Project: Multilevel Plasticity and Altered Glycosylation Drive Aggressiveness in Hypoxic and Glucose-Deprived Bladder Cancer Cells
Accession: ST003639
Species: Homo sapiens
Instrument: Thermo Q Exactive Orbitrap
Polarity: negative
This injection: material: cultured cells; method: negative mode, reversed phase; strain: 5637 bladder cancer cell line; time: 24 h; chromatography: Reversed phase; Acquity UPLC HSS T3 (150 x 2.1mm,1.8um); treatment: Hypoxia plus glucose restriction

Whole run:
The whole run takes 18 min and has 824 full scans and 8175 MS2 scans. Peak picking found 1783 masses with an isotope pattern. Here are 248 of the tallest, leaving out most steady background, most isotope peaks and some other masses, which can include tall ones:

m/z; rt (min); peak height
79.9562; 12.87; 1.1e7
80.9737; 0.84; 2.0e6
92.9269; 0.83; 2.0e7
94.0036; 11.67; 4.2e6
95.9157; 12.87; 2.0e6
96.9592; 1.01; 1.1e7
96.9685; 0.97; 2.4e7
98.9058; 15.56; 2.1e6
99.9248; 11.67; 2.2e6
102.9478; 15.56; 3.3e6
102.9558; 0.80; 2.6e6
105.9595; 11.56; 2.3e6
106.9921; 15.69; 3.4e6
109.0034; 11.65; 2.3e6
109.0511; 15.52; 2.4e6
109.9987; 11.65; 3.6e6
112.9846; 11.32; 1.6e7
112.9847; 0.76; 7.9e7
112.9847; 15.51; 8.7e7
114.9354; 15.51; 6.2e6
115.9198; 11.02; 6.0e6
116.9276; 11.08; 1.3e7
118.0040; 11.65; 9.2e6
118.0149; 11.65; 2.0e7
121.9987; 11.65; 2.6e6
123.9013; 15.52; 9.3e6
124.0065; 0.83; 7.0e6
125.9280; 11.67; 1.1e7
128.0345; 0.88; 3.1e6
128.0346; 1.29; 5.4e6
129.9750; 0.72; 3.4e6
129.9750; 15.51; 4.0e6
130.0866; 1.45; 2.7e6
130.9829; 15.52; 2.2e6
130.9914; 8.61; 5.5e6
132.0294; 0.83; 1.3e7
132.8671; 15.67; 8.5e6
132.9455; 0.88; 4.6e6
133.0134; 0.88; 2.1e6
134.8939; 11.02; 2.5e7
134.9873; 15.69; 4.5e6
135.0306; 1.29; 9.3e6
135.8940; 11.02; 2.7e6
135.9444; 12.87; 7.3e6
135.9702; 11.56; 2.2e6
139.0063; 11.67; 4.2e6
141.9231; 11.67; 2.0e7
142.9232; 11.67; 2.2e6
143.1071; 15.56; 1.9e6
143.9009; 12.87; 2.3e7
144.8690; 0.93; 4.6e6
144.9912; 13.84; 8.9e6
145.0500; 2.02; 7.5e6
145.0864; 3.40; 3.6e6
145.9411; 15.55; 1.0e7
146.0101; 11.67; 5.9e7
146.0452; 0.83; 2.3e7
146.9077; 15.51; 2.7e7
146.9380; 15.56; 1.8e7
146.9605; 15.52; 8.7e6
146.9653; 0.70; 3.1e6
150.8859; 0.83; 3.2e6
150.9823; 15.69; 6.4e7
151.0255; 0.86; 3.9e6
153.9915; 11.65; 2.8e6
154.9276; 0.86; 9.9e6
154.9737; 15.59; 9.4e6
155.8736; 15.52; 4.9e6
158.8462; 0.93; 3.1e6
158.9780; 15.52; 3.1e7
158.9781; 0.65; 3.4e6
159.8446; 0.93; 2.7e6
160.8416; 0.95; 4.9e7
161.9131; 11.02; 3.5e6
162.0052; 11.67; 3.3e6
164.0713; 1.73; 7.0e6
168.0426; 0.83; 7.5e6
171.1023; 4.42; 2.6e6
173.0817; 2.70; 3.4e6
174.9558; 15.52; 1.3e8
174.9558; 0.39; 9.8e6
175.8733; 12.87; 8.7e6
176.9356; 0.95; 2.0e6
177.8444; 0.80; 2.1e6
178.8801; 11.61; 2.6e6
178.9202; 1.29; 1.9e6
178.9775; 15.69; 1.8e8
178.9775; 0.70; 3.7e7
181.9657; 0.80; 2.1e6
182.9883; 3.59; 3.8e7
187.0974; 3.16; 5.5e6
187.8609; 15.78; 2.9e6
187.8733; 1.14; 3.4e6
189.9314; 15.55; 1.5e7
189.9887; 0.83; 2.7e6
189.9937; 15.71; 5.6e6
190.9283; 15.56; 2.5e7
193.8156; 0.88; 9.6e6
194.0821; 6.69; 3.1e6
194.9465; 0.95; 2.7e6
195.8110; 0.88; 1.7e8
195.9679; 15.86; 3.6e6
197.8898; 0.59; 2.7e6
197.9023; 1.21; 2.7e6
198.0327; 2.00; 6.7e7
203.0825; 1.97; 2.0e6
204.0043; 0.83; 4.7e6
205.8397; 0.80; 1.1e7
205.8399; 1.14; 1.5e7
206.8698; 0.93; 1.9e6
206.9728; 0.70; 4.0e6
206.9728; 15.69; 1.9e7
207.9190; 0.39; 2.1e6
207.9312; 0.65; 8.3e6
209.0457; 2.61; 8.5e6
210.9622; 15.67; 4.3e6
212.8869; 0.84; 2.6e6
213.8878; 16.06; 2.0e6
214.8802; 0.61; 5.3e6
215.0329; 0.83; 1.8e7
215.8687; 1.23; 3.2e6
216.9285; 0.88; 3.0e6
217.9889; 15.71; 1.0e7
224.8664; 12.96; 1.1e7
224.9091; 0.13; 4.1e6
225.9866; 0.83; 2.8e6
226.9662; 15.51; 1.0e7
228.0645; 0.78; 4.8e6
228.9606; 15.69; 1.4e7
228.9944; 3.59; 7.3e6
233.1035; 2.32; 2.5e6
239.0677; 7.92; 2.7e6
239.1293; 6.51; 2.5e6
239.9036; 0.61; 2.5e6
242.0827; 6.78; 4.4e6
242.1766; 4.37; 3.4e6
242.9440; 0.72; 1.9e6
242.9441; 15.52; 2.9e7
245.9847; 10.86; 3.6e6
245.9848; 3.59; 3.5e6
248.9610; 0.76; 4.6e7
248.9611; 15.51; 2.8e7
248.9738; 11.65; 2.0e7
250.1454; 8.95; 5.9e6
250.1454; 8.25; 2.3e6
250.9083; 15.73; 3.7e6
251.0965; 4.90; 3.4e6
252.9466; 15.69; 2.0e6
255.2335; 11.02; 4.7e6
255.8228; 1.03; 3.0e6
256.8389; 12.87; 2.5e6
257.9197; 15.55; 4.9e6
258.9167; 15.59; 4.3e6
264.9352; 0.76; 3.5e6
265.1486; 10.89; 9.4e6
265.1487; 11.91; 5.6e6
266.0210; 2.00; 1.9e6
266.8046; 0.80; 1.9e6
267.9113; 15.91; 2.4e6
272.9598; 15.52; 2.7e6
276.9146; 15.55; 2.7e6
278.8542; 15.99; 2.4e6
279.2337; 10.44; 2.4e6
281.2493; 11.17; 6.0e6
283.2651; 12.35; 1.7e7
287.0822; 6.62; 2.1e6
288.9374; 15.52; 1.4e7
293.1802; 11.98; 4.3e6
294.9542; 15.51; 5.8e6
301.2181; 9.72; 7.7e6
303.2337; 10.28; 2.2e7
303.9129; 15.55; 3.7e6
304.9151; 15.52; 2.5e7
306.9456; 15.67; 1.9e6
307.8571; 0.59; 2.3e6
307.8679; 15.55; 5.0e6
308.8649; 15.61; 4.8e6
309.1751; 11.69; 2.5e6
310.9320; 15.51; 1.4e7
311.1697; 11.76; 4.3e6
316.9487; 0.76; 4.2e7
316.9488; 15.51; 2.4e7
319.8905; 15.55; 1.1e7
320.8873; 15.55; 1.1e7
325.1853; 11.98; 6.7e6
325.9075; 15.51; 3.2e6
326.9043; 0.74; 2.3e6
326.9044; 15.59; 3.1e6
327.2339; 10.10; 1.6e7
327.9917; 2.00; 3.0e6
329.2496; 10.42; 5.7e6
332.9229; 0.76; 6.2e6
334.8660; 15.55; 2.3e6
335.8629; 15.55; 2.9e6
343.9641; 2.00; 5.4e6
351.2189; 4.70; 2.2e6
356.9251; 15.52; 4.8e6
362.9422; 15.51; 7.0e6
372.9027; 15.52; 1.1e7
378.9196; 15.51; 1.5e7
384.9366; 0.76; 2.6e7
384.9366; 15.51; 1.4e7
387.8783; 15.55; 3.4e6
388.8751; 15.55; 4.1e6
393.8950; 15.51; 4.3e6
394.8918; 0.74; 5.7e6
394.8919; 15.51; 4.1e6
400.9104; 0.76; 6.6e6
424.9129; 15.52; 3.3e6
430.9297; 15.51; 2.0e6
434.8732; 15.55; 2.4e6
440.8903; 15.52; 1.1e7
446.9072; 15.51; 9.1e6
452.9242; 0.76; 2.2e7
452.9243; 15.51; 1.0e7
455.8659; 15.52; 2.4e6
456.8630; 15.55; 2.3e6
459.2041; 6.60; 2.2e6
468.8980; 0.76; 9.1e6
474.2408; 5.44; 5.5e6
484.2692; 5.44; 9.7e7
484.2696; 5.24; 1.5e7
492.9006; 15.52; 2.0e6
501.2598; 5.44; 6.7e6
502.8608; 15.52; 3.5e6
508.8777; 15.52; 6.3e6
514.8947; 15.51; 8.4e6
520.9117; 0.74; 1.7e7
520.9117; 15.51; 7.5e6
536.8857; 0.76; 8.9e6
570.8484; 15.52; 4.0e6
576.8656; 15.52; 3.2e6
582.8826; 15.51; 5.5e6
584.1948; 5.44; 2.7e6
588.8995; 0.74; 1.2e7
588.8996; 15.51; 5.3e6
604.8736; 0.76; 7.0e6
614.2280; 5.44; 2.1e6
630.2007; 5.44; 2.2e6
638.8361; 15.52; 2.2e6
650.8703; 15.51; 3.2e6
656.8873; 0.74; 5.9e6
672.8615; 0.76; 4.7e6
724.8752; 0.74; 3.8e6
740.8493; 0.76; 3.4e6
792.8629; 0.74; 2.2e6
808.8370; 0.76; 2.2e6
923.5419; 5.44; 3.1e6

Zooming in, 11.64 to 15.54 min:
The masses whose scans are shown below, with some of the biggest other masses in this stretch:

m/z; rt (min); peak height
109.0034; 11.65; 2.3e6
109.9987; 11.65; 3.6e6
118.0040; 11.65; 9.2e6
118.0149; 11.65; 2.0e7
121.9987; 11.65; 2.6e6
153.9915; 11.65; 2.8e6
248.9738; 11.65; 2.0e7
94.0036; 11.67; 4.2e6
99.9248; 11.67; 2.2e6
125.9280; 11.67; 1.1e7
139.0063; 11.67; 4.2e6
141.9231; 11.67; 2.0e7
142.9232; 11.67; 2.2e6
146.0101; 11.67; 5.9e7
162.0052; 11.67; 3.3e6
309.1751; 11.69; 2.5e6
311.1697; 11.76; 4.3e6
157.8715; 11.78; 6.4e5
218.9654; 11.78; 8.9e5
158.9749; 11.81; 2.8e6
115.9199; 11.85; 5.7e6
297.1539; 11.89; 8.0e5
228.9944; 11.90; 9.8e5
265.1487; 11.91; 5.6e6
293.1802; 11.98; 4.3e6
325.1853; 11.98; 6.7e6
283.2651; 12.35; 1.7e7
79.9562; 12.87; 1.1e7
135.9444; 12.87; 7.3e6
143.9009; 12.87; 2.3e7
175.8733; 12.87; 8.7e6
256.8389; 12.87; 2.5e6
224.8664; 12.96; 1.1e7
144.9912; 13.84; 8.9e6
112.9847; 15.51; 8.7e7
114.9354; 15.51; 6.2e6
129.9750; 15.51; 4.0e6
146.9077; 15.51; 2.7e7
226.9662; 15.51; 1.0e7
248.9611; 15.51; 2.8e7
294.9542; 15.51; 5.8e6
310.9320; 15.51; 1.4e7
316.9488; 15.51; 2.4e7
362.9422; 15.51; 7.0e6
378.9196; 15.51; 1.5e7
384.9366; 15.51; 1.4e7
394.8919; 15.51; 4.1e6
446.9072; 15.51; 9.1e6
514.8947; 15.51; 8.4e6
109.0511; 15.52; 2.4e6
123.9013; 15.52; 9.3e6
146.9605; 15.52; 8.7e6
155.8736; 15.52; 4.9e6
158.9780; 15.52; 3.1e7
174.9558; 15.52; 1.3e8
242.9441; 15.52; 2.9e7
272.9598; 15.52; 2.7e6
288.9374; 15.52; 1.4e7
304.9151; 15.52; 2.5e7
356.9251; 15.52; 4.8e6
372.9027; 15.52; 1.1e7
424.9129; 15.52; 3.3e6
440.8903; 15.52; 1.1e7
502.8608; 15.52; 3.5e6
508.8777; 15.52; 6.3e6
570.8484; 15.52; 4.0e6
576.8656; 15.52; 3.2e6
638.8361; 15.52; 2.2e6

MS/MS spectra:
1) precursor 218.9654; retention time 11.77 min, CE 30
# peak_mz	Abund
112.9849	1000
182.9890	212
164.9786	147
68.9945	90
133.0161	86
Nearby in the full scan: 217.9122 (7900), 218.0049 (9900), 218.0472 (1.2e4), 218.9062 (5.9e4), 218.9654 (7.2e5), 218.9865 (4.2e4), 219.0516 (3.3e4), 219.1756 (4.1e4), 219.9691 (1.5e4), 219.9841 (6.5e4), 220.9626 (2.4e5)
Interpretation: Reads as inorganic or metal-containing ion.

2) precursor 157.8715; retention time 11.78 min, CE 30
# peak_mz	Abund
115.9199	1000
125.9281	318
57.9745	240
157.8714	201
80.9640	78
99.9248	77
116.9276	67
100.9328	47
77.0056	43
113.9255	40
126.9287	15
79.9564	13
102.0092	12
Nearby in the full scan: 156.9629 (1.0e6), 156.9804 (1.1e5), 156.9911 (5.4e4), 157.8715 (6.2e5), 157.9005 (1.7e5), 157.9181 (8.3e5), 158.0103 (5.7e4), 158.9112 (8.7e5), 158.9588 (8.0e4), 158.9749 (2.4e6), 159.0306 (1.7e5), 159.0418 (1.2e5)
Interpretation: Reads as inorganic or metal-containing ion. The spectrum may be mixed.

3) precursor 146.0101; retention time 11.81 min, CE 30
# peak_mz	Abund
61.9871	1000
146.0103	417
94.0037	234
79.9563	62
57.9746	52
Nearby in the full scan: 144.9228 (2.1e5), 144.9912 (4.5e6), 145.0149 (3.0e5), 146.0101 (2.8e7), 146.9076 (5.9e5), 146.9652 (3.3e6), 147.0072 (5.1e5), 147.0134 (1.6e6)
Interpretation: Ion formula C4H4NO5-; adduct and structure open. A better scan would help confirm this.

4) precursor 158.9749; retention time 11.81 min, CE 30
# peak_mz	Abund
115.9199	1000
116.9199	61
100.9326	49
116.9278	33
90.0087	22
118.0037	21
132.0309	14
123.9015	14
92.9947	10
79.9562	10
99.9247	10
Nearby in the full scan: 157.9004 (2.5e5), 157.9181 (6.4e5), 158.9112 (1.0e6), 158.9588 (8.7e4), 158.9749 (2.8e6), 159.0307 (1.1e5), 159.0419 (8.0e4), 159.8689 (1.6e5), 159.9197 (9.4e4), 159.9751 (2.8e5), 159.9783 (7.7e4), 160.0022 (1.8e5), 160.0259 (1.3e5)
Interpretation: Reads as inorganic or metal-containing ion.

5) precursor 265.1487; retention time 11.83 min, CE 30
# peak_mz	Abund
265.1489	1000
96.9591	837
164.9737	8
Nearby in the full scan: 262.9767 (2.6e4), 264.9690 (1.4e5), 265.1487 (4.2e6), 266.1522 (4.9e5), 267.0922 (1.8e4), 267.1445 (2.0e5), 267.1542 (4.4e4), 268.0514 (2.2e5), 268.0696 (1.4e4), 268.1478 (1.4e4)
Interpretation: Ion formula C12H25O4S-; adduct and structure open. A better scan would help confirm this.

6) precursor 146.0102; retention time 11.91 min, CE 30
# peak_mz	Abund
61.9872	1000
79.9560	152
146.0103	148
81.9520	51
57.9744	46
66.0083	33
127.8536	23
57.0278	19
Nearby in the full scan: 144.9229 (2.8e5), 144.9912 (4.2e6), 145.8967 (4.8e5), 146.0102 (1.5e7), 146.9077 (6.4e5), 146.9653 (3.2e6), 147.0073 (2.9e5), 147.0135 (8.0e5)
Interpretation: Reads as inorganic or metal-containing ion.

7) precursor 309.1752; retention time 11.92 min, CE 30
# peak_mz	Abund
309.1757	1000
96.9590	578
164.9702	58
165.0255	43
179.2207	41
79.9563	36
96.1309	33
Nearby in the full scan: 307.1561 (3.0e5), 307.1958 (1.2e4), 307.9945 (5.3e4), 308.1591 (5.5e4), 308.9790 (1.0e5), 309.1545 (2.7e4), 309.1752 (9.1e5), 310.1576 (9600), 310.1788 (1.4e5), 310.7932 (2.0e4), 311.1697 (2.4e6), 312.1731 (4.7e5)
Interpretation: Likely formula C14H30O5S ([M-H]-, ion C14H29O5S-).

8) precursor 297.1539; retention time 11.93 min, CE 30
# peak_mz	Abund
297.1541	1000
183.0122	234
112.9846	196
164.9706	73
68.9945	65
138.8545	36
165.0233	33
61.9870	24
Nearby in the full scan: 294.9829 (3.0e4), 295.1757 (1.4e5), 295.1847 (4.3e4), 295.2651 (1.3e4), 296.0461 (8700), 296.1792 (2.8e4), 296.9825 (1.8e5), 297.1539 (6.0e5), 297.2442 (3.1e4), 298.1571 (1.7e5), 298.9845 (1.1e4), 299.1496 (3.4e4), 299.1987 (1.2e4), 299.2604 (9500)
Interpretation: Ion formula probably C16H25O3S-. The call may need more than this one scan.

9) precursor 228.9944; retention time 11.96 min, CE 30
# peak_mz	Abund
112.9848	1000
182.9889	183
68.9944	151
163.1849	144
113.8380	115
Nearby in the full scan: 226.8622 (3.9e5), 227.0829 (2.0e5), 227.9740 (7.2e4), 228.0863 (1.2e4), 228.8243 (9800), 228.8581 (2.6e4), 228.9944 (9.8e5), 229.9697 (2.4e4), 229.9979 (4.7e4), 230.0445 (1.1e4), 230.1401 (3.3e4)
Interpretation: Ion formula probably C4H3F6O4-.

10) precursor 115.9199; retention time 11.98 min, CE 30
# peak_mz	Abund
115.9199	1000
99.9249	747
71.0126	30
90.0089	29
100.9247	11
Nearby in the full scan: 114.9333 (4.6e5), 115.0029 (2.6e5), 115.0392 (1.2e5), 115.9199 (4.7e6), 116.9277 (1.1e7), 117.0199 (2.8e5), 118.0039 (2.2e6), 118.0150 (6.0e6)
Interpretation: Reads as inorganic or metal-containing ion.

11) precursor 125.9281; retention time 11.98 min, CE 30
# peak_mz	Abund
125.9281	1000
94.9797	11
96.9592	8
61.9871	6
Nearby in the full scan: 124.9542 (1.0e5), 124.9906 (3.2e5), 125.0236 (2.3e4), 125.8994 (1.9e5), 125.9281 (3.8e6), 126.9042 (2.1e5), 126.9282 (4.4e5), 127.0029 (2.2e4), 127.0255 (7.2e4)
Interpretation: Reads as inorganic or metal-containing ion. A better scan would help confirm this.

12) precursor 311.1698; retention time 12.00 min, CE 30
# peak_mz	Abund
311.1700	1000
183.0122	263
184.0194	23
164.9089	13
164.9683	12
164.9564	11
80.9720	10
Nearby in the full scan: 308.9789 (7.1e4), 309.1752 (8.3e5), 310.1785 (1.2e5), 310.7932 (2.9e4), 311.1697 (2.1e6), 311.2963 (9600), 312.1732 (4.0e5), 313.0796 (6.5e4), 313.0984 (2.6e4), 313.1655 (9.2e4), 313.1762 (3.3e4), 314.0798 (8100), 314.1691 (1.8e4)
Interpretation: Likely formula C17H28O3S ([M-H]-, ion C17H27O3S-). A better scan would help confirm this.
Chance of each structure for C17H28O3S [M-H]-: 0.12 4-undecan-3-ylbenzenesulfonic acid, CCCCCCCCC(CC)c1ccc(S(=O)(=O)O)cc1; 0.10 4-undecan-6-ylbenzenesulfonic acid, CCCCCC(CCCCC)c1ccc(S(=O)(=O)O)cc1; 0.06 C11-LAS, CCCCCCC(CCCC)c1ccc(S(=O)(=O)O)cc1; 0.06 4-undecan-2-ylbenzenesulfonic acid, CCCCCCCCCC(C)c1ccc(S(=O)(=O)O)cc1; 0.66 not listed

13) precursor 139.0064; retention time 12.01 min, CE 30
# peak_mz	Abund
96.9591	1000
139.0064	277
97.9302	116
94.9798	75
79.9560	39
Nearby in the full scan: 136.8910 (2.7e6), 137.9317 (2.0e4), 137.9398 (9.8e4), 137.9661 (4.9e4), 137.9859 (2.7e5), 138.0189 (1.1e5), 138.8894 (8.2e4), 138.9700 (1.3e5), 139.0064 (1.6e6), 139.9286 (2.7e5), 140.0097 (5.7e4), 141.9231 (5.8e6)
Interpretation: Likely formula C3H8O4S ([M-H]-, ion C3H7O4S-).

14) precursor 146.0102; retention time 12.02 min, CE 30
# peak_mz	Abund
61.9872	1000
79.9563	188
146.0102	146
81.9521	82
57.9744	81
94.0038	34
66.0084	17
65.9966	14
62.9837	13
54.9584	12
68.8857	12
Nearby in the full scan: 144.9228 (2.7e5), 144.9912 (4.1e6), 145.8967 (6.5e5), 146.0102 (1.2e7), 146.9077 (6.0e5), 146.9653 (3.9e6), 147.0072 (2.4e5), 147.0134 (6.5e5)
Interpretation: Reads as inorganic or metal-containing ion.

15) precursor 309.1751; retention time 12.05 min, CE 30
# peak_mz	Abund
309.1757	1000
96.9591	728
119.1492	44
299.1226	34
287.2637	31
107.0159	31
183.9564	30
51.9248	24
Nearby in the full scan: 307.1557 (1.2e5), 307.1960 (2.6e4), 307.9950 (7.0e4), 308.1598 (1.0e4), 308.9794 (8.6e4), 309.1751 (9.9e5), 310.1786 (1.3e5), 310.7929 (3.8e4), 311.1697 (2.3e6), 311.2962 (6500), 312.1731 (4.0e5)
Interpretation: Ion formula probably C14H29O5S-. A better scan would help confirm this.

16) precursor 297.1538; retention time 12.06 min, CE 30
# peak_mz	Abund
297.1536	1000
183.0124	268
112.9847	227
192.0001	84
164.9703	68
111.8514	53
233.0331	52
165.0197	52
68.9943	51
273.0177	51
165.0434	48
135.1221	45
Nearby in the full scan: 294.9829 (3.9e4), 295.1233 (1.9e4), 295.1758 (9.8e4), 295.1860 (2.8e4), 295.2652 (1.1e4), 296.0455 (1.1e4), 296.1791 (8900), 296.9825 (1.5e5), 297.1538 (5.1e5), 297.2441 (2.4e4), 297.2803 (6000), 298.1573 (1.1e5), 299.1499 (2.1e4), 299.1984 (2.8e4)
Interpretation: Ion formula probably C16H25O3S-. The call may need more than this one scan.

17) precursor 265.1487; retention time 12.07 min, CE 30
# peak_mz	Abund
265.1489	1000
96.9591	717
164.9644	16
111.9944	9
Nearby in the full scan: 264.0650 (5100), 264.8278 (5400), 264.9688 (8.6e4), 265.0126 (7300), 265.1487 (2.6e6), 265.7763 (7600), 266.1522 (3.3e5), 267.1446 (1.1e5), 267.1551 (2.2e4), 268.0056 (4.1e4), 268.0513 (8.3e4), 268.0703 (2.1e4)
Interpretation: Ion formula C12H25O4S-; adduct and structure open. A better scan would help confirm this.

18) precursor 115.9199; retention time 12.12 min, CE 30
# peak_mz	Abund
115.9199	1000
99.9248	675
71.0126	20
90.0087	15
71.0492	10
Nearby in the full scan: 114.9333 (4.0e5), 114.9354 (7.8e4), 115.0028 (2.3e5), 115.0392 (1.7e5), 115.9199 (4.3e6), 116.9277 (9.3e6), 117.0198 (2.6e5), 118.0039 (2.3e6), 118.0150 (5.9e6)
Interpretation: Reads as inorganic or metal-containing ion.

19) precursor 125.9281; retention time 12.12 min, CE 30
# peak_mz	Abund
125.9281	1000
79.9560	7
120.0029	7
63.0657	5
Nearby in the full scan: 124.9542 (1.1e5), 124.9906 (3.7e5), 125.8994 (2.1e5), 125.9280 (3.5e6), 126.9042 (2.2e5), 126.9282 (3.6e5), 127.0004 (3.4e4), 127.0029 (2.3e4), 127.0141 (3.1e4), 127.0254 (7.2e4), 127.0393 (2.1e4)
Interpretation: Reads as inorganic or metal-containing ion. A better scan would help confirm this.

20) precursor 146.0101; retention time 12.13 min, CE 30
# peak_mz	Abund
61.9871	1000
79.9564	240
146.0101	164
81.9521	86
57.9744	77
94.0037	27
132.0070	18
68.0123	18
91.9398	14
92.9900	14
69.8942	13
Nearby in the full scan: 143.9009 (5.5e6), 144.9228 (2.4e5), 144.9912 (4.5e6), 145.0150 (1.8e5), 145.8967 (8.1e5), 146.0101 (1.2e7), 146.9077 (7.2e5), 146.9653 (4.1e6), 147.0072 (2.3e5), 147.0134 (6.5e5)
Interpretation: Reads as inorganic or metal-containing ion.

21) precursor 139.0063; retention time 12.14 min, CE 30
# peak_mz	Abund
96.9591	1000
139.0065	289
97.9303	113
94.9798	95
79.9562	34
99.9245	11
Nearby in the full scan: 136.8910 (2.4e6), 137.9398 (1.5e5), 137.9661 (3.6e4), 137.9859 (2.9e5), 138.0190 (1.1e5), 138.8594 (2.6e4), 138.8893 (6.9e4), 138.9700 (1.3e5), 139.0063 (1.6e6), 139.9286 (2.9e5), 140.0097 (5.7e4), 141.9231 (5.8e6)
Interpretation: Likely formula C3H8O4S ([M-H]-, ion C3H7O4S-).

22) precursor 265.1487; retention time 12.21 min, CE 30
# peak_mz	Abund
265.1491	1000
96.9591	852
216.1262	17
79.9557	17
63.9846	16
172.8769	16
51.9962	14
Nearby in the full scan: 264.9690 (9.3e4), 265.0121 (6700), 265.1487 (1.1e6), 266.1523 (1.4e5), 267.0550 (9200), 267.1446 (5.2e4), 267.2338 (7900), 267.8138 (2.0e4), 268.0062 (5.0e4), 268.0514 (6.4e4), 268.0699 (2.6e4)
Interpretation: Ion formula C12H25O4S-; adduct and structure open. A better scan would help confirm this.

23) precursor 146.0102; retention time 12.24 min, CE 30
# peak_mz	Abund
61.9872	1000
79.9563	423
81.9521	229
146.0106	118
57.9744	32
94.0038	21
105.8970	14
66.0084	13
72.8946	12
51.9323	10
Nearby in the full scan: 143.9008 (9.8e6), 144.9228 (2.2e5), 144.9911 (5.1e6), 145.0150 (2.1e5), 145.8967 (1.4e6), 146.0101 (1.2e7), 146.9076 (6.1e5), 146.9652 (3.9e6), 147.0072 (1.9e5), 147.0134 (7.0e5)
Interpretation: Reads as inorganic or metal-containing ion.

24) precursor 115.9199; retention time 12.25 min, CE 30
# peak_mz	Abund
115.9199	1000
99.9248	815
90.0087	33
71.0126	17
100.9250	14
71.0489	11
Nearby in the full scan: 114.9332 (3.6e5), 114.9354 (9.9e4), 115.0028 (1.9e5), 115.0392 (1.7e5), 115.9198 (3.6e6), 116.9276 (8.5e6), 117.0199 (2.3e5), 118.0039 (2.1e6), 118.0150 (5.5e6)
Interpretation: Reads as inorganic or metal-containing ion.

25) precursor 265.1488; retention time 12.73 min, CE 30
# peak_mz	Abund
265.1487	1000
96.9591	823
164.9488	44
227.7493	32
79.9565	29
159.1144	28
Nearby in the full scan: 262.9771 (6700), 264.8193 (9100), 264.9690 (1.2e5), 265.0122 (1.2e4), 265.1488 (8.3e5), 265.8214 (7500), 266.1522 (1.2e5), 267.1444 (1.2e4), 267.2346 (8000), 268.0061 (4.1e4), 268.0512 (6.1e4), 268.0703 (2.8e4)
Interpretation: Ion formula C12H25O4S-; adduct and structure open. A better scan would help confirm this.

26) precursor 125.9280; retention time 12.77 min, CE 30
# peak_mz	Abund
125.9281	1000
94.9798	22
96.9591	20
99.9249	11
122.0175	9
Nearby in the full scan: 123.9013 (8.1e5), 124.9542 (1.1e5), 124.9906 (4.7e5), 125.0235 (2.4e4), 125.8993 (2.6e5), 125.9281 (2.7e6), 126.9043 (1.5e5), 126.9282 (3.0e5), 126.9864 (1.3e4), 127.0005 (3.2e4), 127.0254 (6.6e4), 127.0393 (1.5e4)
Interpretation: Reads as inorganic or metal-containing ion.

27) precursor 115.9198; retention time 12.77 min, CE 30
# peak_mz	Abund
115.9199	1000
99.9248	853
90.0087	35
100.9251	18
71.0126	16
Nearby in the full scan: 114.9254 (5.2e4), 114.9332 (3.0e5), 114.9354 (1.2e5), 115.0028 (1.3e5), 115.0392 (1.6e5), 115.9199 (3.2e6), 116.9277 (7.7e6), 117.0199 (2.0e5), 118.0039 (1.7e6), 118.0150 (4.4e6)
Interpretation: Reads as inorganic or metal-containing ion.

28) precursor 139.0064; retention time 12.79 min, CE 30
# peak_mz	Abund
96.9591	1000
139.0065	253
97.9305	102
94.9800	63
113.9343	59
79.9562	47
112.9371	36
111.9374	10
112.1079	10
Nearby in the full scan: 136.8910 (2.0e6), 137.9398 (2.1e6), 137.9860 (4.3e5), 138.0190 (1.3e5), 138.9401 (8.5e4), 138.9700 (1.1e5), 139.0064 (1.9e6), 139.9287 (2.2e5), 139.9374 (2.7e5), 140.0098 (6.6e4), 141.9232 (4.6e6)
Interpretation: Likely formula C3H8O4S ([M-H]-, ion C3H7O4S-).

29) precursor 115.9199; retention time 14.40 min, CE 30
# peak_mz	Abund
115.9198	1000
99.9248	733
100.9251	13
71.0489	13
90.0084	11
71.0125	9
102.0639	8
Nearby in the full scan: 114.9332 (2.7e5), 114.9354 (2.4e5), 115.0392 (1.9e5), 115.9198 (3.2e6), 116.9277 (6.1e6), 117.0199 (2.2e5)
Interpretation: Reads as inorganic or metal-containing ion.

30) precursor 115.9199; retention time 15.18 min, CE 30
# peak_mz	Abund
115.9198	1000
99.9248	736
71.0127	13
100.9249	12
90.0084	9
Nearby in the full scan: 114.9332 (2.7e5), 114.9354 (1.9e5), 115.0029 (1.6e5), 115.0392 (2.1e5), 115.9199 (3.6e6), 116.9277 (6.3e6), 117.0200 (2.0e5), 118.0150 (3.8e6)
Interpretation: Reads as inorganic or metal-containing ion.

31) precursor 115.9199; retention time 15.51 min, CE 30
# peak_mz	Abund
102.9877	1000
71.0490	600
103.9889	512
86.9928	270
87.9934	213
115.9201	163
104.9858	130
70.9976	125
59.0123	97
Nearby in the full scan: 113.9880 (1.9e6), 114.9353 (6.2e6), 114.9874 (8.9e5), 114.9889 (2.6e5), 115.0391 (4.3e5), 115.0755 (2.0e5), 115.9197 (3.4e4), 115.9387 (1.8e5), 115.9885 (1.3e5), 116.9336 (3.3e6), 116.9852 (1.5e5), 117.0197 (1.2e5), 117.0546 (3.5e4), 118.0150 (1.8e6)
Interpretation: Reads as inorganic or metal-containing ion. A better scan would help confirm this. The spectrum may be mixed.

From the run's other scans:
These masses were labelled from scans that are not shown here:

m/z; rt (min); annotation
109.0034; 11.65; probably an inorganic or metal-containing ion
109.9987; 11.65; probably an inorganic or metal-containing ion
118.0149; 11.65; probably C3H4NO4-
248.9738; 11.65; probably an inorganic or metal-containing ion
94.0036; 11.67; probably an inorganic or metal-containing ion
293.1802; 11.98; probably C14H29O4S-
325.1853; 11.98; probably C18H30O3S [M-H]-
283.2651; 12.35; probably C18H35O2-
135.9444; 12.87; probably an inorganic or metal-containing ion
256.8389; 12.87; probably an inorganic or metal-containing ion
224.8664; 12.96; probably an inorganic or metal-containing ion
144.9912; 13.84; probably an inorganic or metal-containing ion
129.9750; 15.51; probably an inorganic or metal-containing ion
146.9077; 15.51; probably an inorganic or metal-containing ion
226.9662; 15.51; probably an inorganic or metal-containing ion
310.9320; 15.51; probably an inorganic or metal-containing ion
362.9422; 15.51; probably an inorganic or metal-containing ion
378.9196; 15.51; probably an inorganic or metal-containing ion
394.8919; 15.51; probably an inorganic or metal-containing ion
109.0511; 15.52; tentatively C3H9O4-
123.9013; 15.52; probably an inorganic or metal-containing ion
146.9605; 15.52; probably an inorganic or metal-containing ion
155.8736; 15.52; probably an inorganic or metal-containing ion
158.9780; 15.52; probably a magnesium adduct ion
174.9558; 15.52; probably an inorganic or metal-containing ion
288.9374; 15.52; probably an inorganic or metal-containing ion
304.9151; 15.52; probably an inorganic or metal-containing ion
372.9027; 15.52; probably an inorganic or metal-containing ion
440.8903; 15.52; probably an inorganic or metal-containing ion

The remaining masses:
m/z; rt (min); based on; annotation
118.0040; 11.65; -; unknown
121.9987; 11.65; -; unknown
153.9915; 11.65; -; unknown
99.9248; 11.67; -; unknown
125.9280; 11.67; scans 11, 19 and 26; probably an inorganic or metal-containing ion
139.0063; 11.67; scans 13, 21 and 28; probably C3H8O4S [M-H]-
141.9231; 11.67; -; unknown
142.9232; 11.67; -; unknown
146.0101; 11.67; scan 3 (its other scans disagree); probably C4H4NO5-
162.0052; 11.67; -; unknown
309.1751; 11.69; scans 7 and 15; probably C14H30O5S [M-H]-
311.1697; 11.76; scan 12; probably C17H28O3S [M-H]-
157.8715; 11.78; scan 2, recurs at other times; probably an inorganic or metal-containing ion (perhaps background, or a peak's tail)
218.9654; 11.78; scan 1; probably an inorganic or metal-containing ion
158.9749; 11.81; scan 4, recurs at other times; probably an inorganic or metal-containing ion (perhaps background, or a peak's tail)
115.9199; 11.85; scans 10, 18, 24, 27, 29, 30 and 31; probably an inorganic or metal-containing ion
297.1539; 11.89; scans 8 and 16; tentatively C16H25O3S-
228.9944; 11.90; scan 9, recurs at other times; tentatively C4H3F6O4- (perhaps background, or a peak's tail)
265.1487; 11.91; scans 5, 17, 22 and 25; probably C12H25O4S-
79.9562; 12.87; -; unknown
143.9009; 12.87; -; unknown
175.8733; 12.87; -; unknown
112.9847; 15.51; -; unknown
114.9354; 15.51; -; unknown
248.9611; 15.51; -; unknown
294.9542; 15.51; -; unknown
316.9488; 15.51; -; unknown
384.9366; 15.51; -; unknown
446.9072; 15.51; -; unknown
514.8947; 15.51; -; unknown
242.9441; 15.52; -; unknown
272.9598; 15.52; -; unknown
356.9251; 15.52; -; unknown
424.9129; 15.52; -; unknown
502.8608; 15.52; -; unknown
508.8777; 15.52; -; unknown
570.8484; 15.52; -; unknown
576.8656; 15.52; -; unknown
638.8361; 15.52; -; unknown